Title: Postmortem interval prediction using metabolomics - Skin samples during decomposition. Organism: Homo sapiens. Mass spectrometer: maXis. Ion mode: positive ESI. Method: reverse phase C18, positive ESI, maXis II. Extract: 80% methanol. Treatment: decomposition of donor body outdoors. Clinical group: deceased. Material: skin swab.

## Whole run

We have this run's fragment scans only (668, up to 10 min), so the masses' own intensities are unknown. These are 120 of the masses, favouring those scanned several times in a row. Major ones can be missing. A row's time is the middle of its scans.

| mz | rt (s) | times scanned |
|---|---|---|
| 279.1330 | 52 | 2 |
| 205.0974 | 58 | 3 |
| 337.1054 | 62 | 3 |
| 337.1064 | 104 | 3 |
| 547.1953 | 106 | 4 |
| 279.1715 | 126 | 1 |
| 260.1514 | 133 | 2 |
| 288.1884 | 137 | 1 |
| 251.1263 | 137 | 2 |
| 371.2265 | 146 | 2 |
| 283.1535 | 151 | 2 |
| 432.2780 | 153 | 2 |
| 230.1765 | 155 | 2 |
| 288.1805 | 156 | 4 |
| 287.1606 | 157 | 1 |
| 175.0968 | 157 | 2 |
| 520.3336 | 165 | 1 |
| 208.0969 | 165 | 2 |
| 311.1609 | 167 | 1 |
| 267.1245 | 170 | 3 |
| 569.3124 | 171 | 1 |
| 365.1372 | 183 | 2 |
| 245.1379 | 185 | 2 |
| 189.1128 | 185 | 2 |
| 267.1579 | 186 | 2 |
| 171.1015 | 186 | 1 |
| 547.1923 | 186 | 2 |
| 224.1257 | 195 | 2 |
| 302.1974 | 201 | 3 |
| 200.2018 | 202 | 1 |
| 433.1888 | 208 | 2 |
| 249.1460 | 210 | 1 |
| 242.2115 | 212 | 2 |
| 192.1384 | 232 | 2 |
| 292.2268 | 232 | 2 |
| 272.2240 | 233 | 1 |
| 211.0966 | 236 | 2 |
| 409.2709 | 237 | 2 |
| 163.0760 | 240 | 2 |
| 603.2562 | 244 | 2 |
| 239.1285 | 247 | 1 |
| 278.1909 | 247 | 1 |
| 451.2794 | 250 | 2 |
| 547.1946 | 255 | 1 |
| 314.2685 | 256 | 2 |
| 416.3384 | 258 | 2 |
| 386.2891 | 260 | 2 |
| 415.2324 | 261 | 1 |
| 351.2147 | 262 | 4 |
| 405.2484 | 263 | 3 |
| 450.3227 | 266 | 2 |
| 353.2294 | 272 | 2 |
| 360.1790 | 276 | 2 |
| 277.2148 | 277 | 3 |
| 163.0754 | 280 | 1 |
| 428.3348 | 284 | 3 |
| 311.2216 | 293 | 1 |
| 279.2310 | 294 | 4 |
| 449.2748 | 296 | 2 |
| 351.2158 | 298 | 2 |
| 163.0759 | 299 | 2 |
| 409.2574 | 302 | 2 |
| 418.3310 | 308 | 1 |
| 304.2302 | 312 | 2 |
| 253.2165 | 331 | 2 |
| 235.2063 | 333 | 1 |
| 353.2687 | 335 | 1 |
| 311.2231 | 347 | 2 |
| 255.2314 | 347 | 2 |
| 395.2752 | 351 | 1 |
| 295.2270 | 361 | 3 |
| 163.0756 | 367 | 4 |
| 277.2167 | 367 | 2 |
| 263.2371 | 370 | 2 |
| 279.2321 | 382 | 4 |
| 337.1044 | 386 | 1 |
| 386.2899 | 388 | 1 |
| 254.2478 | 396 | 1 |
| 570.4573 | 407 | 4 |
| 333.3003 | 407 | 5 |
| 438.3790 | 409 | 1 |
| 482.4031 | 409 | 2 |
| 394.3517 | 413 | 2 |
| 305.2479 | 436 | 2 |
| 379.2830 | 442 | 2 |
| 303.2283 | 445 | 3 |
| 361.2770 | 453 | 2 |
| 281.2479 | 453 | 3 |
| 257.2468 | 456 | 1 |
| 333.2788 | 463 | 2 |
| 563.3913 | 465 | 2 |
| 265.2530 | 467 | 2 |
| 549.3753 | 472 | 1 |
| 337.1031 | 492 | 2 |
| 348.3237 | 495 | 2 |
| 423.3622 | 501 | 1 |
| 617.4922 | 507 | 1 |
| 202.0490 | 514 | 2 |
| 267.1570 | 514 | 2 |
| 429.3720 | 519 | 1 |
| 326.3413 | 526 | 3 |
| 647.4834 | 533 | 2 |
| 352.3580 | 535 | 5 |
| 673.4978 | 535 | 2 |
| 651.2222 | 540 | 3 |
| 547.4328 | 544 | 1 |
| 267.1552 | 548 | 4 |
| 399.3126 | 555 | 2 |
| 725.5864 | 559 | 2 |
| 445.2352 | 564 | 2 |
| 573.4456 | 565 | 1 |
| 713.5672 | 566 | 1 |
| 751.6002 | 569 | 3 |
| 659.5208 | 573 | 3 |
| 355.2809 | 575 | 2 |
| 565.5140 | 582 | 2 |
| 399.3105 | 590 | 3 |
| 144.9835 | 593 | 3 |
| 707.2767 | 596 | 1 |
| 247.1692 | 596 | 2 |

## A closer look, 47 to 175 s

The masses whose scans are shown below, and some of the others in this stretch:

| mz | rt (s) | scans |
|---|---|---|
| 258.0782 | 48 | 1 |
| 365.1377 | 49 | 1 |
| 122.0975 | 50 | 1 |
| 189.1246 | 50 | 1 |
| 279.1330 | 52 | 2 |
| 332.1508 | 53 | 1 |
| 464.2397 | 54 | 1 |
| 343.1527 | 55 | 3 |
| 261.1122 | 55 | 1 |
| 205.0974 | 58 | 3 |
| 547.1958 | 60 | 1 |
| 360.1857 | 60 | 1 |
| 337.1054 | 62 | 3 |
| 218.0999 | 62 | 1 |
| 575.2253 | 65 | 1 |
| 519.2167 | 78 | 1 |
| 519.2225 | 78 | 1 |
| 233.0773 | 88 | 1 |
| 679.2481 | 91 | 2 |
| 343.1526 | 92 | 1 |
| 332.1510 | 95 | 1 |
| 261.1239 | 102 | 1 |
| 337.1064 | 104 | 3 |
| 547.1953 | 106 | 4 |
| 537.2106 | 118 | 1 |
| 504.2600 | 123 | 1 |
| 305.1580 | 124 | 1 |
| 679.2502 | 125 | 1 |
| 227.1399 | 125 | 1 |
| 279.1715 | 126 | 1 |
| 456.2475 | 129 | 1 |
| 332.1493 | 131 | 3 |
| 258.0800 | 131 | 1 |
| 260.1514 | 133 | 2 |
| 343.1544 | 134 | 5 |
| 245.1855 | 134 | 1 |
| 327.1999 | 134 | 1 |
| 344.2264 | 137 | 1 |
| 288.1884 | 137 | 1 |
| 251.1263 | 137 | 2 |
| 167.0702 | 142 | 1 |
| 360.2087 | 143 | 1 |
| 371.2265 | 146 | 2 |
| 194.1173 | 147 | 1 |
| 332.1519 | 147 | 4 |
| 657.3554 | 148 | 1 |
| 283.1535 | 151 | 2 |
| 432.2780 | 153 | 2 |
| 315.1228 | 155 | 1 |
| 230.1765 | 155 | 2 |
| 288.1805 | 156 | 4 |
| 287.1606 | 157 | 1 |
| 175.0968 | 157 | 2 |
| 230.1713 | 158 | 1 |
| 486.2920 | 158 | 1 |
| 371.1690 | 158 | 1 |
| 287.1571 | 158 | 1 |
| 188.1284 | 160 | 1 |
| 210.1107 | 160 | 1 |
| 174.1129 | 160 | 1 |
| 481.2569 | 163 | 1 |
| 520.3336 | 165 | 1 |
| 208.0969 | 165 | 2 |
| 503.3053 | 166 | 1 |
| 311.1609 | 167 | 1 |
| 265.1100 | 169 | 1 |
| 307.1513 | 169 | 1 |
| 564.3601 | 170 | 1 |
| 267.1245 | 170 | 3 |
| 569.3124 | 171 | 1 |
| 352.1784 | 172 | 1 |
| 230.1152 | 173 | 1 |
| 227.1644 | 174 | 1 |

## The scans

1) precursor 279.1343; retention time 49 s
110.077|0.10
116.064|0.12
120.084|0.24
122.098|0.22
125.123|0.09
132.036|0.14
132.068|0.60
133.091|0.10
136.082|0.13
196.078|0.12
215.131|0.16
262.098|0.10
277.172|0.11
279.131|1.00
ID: [M+H]+ of C14H18N2O4; a weak lead is NC(Cc1ccccc1)C(=O)N1CC(O)CC1C(=O)O or something close to it.

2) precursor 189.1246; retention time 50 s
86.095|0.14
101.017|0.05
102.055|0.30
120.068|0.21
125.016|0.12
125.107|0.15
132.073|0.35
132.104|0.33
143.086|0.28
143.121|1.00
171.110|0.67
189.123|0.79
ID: [M+H]+ of C8H16N2O3; a weak lead is Gly-Leu, CC(C)CC(NC(=O)CN)C(=O)O or something close to it.

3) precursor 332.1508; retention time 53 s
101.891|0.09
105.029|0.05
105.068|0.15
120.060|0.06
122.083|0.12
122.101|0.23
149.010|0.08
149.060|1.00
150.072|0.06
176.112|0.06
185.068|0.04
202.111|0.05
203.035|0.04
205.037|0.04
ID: Ion formula C18H22NO5+; adduct and structure open. A better scan would help confirm this.
Annotated peaks: 105.068 = C8H9+; 122.083 = C4H12NO3+; 149.060 = C9H9O2+; 203.035 = C11H7O4+

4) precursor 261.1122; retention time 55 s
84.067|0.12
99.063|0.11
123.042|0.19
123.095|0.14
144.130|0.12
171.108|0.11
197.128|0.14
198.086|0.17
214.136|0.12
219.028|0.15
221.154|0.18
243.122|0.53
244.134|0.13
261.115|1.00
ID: Tentative composition C15H17O4+. A better scan would help confirm this. Some main peaks are unassigned, so the spectrum may be mixed.

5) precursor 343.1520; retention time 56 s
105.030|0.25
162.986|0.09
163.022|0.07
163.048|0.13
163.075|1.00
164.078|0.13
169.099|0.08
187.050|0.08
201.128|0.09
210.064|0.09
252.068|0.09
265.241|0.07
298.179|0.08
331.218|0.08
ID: Likely Di(propylene glycol) dibenzoate, CC(COCC(C)OC(=O)c1ccccc1)OC(=O)c1ccccc1 (C20H22O5, [M+H]+). A better scan would help confirm this.
Candidates for C20H22O5 [M+H]+, with the chance of each: Di(propylene glycol) dibenzoate, CC(COCC(C)OC(=O)c1ccccc1)OC(=O)c1ccccc1: 0.76; 2-(2-benzoyloxypropoxy)propyl benzoate, CC(COC(=O)c1ccccc1)OCC(C)OC(=O)c1ccccc1: 0.04; not listed: 0.20
Annotated peaks: 163.075 = C10H11O2+ (*CC(C)OC(=O)c1ccccc1); 169.099 = C13H13+; 201.128 = C14H17O+

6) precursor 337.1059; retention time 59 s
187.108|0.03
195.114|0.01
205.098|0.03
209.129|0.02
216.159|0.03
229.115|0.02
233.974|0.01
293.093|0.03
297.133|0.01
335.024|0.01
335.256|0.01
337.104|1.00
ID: Tentative composition C18H18NaO5+. A better scan would help confirm this.

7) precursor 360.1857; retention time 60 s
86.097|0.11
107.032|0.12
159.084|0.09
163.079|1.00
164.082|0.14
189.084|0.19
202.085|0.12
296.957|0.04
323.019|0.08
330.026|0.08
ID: Low-mass fragments fit 107.032 C3H7O4+, 86.097 C5H12N+. No confident formula. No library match.

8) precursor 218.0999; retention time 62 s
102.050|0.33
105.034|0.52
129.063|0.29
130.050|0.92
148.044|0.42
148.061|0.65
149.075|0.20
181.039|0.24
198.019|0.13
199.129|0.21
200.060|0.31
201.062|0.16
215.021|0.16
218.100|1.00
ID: Tentative composition C9H16NO5+. A better scan would help confirm this.

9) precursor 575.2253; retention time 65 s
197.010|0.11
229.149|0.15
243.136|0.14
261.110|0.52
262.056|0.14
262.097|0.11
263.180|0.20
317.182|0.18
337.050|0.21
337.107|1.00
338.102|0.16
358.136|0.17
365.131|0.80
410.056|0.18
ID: Ion C31H36NaO9+, likely [M+Na]+ of C31H36O9; structure open. A better scan would help confirm this.
Annotated peaks: 197.010 = C8H5O6+; 337.050 = C13H14NaO9+

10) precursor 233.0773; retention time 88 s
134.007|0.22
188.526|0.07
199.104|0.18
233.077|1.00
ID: Tentative composition C11H14NaO4+. Another ion of the same compound would help confirm this.

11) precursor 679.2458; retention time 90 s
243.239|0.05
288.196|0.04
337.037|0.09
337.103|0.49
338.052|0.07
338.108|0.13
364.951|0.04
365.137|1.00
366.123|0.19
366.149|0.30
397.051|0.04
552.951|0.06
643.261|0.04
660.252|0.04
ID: Tentative composition C35H35N8O5S+.
Candidates for C35H34N8O5S [M+H]+, with the chance of each: [C-]#[N+]C(=Cc1cc2c(s1)-c1ccc(N(C)CCOC(=O)NCc3ccc(COc4nc(N)nc5nc[nH]c45)cc3)cc1C2(C)C)C(=O)OC: 0.20; COC(=O)C(C#N)=Cc1cc2c(s1)-c1ccc(N(C)CCOC(=O)NCc3ccc(COc4nc(N)nc5nc[nH]c45)cc3)cc1C2(C)C: 0.10; not listed: 0.70

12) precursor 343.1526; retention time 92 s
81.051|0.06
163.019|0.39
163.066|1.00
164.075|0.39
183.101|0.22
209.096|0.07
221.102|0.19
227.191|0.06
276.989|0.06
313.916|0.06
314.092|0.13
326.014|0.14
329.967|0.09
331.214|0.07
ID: Tentative composition C20H23O5+. A better scan would help confirm this. Some main peaks are unassigned, so the spectrum may be mixed.

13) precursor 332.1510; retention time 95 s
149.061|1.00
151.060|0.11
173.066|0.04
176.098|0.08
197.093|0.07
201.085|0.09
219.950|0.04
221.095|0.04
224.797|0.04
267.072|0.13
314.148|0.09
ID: Ion formula C18H22NO5+; adduct and structure open. A better scan would help confirm this.
Annotated peaks: 149.061 = C9H9O2+; 151.060 = C5H11O5+; 221.095 = C16H13O+

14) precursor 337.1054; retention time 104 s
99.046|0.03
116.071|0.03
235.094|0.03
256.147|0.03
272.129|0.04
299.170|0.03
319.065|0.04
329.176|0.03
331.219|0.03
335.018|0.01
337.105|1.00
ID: Tentative composition C20H17O5+. A better scan would help confirm this.

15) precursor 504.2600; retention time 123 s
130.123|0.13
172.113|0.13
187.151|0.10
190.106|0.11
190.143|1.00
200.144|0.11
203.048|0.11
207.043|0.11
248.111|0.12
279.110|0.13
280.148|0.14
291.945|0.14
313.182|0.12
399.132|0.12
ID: Tentative formulas, best first: C27H38NO8+, score 0.09. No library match.

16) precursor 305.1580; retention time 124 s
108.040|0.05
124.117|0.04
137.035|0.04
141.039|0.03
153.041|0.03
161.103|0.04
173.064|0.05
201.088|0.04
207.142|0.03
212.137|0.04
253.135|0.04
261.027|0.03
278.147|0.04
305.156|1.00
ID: Tentative composition C12H26NaO7+. Another ion of the same compound would help confirm this.

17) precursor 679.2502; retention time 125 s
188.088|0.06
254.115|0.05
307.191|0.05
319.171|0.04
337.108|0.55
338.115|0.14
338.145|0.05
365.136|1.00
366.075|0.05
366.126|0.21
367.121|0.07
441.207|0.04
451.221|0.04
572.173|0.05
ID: Tentative composition C35H35N8O5S+. A better scan would help confirm this.
Candidates for C35H34N8O5S [M+H]+, with the chance of each: [C-]#[N+]C(=Cc1cc2c(s1)-c1ccc(N(C)CCOC(=O)NCc3ccc(COc4nc(N)nc5nc[nH]c45)cc3)cc1C2(C)C)C(=O)OC: 0.21; COC(=O)C(C#N)=Cc1cc2c(s1)-c1ccc(N(C)CCOC(=O)NCc3ccc(COc4nc(N)nc5nc[nH]c45)cc3)cc1C2(C)C: 0.06; not listed: 0.73

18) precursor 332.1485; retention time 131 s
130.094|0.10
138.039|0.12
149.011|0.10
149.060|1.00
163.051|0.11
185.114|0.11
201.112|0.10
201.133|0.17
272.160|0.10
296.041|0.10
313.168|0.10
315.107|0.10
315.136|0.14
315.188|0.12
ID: Ion formula C18H22NO5+; adduct and structure open. A better scan would help confirm this.
Annotated peaks: 138.039 = C3H8NO5+; 149.060 = C9H9O2+; 201.112 = C10H17O4+

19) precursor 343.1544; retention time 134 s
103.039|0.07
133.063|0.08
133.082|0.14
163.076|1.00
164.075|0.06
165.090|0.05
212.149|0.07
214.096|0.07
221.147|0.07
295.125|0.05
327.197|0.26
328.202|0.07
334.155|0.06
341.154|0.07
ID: Likely Di(propylene glycol) dibenzoate, CC(COCC(C)OC(=O)c1ccccc1)OC(=O)c1ccccc1 (C20H22O5, [M+H]+).
Candidates for C20H22O5 [M+H]+, with the chance of each: Di(propylene glycol) dibenzoate, CC(COCC(C)OC(=O)c1ccccc1)OC(=O)c1ccccc1: 0.83; not listed: 0.17
Annotated peaks: 103.039 = C4H7O3+; 163.076 = C10H11O2+ (*CC(C)OC(=O)c1ccccc1); 165.090 = C10H13O2+ (*CC(C)OC(=O)c1ccccc1)

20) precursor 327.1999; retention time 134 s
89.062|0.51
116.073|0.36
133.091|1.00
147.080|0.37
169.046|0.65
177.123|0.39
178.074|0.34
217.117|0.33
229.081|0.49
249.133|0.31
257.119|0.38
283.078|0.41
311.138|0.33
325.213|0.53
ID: Tentative composition C14H31O8+. Some main peaks are unassigned, so the spectrum may be mixed.

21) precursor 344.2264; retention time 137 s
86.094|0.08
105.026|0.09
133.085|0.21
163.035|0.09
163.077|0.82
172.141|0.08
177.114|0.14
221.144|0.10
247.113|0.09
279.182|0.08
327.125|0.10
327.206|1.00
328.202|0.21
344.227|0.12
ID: Tentative composition C14H34NO8+. A better scan would help confirm this.

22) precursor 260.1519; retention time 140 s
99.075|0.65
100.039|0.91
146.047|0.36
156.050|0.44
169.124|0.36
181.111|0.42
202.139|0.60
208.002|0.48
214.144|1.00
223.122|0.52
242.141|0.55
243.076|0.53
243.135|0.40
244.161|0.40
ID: Losses from the precursor: H2O to 242.141. Low-mass fragments fit 169.124 C10H17O2+. No confident formula. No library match.

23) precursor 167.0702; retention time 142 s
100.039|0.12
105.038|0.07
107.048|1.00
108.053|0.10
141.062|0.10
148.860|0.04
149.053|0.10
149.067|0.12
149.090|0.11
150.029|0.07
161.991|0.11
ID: Tentatively 3-(4-hydroxyphenyl)propionic acid, O=C(O)CCc1ccc(O)cc1 (C9H10O3, [M+H]+).
Candidates for C9H10O3 [M+H]+, with the chance of each: 3-(4-hydroxyphenyl)propionic acid, O=C(O)CCc1ccc(O)cc1: 0.61; (1-methyl-6-oxocyclohexa-2,4-dien-1-yl) acetate, CC(=O)OC1(C)C=CC=CC1=O: 0.03; not listed: 0.36
Annotated peaks: 107.048 = C7H7O+

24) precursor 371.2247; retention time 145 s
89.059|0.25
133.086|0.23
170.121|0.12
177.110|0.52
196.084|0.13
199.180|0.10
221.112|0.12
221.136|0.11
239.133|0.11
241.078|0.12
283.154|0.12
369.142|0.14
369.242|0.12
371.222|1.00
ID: Low-mass fragments fit 89.059 C4H9O2+. Commonly read as 89.059 (polyethylene glycol unit), though other structures fit. No confident formula. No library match.

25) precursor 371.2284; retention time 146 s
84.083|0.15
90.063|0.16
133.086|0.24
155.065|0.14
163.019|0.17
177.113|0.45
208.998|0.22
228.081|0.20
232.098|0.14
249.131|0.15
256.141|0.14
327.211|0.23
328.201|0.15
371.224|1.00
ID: Ion formula C16H35O9+; adduct and structure open. A better scan would help confirm this. Some main peaks are unassigned, so the spectrum may be mixed.

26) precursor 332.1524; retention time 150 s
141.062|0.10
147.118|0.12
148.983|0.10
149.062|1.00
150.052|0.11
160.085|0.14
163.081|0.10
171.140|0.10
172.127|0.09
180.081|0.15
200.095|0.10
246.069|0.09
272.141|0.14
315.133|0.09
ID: Ion formula C18H22NO5+; adduct and structure open. A better scan would help confirm this. Some main peaks are unassigned, so the spectrum may be mixed.

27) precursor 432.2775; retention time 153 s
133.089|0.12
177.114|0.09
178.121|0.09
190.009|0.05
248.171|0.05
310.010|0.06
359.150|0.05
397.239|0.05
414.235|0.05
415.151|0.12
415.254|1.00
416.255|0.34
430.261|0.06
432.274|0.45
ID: Tentative composition C18H42NO10+. Another ion of the same compound would help confirm this.
Annotated peaks: 178.121 = C11H16NO+; 415.254 = C18H39O10+

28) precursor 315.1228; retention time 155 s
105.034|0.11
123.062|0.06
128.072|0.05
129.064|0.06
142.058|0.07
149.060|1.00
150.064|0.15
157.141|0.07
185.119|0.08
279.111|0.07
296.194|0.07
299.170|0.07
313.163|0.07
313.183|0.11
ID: Tentatively Diethylene glycol dibenzoate, O=C(OCCOCCOC(=O)c1ccccc1)c1ccccc1 (C18H18O5, [M+H]+). A better scan would help confirm this.
Candidates for C18H18O5 [M+H]+, with the chance of each: Diethylene glycol dibenzoate, O=C(OCCOCCOC(=O)c1ccccc1)c1ccccc1: 0.62; not listed: 0.38
Annotated peaks: 105.034 = C7H5O+; 149.060 = C9H9O2+

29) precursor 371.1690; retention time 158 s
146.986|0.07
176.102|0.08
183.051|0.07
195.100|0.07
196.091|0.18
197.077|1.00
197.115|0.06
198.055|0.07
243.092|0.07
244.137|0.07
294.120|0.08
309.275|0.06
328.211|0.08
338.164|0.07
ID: Tentative composition C16H28NaO8+. Another ion of the same compound would help confirm this.
Annotated peaks: 183.051 = C5H11O7+; 197.077 = C8H14NaO4+

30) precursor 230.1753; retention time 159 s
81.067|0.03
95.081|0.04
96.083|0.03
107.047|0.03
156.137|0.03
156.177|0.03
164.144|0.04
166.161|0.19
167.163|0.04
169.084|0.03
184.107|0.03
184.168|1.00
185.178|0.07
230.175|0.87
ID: Ion formula C12H24NO3+; adduct and structure open. A better scan would help confirm this.

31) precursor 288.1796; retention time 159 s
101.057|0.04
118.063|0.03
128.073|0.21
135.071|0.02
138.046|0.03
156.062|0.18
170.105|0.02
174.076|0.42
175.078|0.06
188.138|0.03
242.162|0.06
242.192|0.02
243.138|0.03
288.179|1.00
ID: Ion formula C14H26NO5+; adduct and structure open. A better scan would help confirm this.

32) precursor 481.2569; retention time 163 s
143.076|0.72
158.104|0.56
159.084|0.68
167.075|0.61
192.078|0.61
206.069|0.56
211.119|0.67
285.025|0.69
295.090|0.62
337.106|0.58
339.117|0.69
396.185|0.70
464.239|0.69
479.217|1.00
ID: Tentative composition C20H42NaO11+. Another ion of the same compound would help confirm this. Some main peaks are unassigned, so the spectrum may be mixed.

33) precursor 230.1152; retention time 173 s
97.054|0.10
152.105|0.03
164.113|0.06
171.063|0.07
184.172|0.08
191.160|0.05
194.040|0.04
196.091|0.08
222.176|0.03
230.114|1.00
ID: Ion formula C12H17NNaO2+; adduct and structure open. Another ion of the same compound would help confirm this.

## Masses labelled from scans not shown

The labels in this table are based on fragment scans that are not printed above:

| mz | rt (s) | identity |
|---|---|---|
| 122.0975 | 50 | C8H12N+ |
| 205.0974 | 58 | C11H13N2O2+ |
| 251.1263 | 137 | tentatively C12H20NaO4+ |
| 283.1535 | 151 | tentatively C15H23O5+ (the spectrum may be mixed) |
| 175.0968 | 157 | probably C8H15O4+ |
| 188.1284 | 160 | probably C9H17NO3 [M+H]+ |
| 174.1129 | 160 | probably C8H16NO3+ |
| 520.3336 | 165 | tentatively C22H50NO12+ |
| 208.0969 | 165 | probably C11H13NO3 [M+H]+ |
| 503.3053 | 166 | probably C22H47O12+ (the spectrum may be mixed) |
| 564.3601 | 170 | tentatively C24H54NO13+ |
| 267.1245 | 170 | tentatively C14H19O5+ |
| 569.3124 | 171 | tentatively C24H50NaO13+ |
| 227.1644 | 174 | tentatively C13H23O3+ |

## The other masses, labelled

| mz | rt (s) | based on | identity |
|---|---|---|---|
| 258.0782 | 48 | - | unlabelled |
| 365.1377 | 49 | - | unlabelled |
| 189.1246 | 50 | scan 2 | tentatively Gly-Leu or an isomer, C8H16N2O3 [M+H]+ |
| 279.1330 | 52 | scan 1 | tentatively NC(Cc1ccccc1)C(=O)N1CC(O)CC1C(=O)O or an isomer, C14H18N2O4 [M+H]+ |
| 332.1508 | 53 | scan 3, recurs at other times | probably C18H22NO5+ (perhaps background, or a peak's tail) |
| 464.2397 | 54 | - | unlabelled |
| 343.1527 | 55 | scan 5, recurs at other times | likely Di(propylene glycol) dibenzoate, C20H22O5 [M+H]+, usually a lab contaminant (perhaps background, or a peak's tail) |
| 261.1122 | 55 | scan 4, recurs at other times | tentatively C15H17O4+ (the spectrum may be mixed) (perhaps background, or a peak's tail) |
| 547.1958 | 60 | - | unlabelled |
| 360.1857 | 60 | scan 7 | unlabelled |
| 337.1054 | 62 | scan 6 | tentatively C18H18NaO5+ |
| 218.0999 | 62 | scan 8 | tentatively C9H16NO5+ |
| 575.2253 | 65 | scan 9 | probably C31H36O9 [M+Na]+ |
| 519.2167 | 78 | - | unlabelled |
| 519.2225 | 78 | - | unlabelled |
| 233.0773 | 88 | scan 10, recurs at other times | tentatively C11H14NaO4+ (perhaps background, or a peak's tail) |
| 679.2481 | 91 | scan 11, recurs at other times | tentatively C35H35N8O5S+ (perhaps background, or a peak's tail) |
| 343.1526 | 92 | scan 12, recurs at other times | tentatively C20H23O5+ (the spectrum may be mixed) (perhaps background, or a peak's tail) |
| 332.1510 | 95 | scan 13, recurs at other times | probably C18H22NO5+ (perhaps background, or a peak's tail) |
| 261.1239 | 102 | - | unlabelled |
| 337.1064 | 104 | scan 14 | tentatively C20H17O5+ |
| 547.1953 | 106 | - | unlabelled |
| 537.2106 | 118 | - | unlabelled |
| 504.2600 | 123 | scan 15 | unlabelled |
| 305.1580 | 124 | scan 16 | tentatively C12H26NaO7+ |
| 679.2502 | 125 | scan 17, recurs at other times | tentatively C35H35N8O5S+ (perhaps background, or a peak's tail) |
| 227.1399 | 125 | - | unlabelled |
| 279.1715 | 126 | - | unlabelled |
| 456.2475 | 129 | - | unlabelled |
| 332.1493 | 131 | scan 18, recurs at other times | probably C18H22NO5+ (perhaps background, or a peak's tail) |
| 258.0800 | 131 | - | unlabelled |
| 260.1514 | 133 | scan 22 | unlabelled |
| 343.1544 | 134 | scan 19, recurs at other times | likely Di(propylene glycol) dibenzoate, C20H22O5 [M+H]+, usually a lab contaminant (perhaps background, or a peak's tail) |
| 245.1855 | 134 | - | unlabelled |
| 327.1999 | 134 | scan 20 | tentatively C14H31O8+ (the spectrum may be mixed) |
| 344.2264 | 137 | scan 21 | tentatively C14H34NO8+ |
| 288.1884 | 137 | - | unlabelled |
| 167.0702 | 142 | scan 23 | tentatively 3-(4-hydroxyphenyl)propionic acid, C9H10O3 [M+H]+ |
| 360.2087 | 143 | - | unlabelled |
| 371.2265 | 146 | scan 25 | probably C16H35O9+ (the spectrum may be mixed) |
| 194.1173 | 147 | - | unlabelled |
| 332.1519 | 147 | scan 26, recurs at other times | probably C18H22NO5+ (the spectrum may be mixed) (perhaps background, or a peak's tail) |
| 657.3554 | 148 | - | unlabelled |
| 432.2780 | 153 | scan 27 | tentatively C18H42NO10+ |
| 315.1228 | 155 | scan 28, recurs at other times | tentatively Diethylene glycol dibenzoate, C18H18O5 [M+H]+, usually a lab contaminant (perhaps background, or a peak's tail) |
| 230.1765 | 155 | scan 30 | probably C12H24NO3+ |
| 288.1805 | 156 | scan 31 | probably C14H26NO5+ |
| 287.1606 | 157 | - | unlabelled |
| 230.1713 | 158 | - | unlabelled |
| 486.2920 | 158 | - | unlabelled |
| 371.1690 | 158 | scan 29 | tentatively C16H28NaO8+ |
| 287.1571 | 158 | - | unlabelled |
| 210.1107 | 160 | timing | probably [M+Na]+ of the molecule that gives 188.1284 (C9H17NO3) |
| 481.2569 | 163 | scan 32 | tentatively C20H42NaO11+ (the spectrum may be mixed) |
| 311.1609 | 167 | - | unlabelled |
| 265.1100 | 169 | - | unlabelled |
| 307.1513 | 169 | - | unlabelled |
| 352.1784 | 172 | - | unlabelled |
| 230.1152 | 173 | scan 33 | probably C12H17NNaO2+ |

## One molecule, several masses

- At 160 s, 2 masses probably come from one molecule, C9H17NO3: 188.1284 [M+H]+ and 210.1107 [M+Na]+.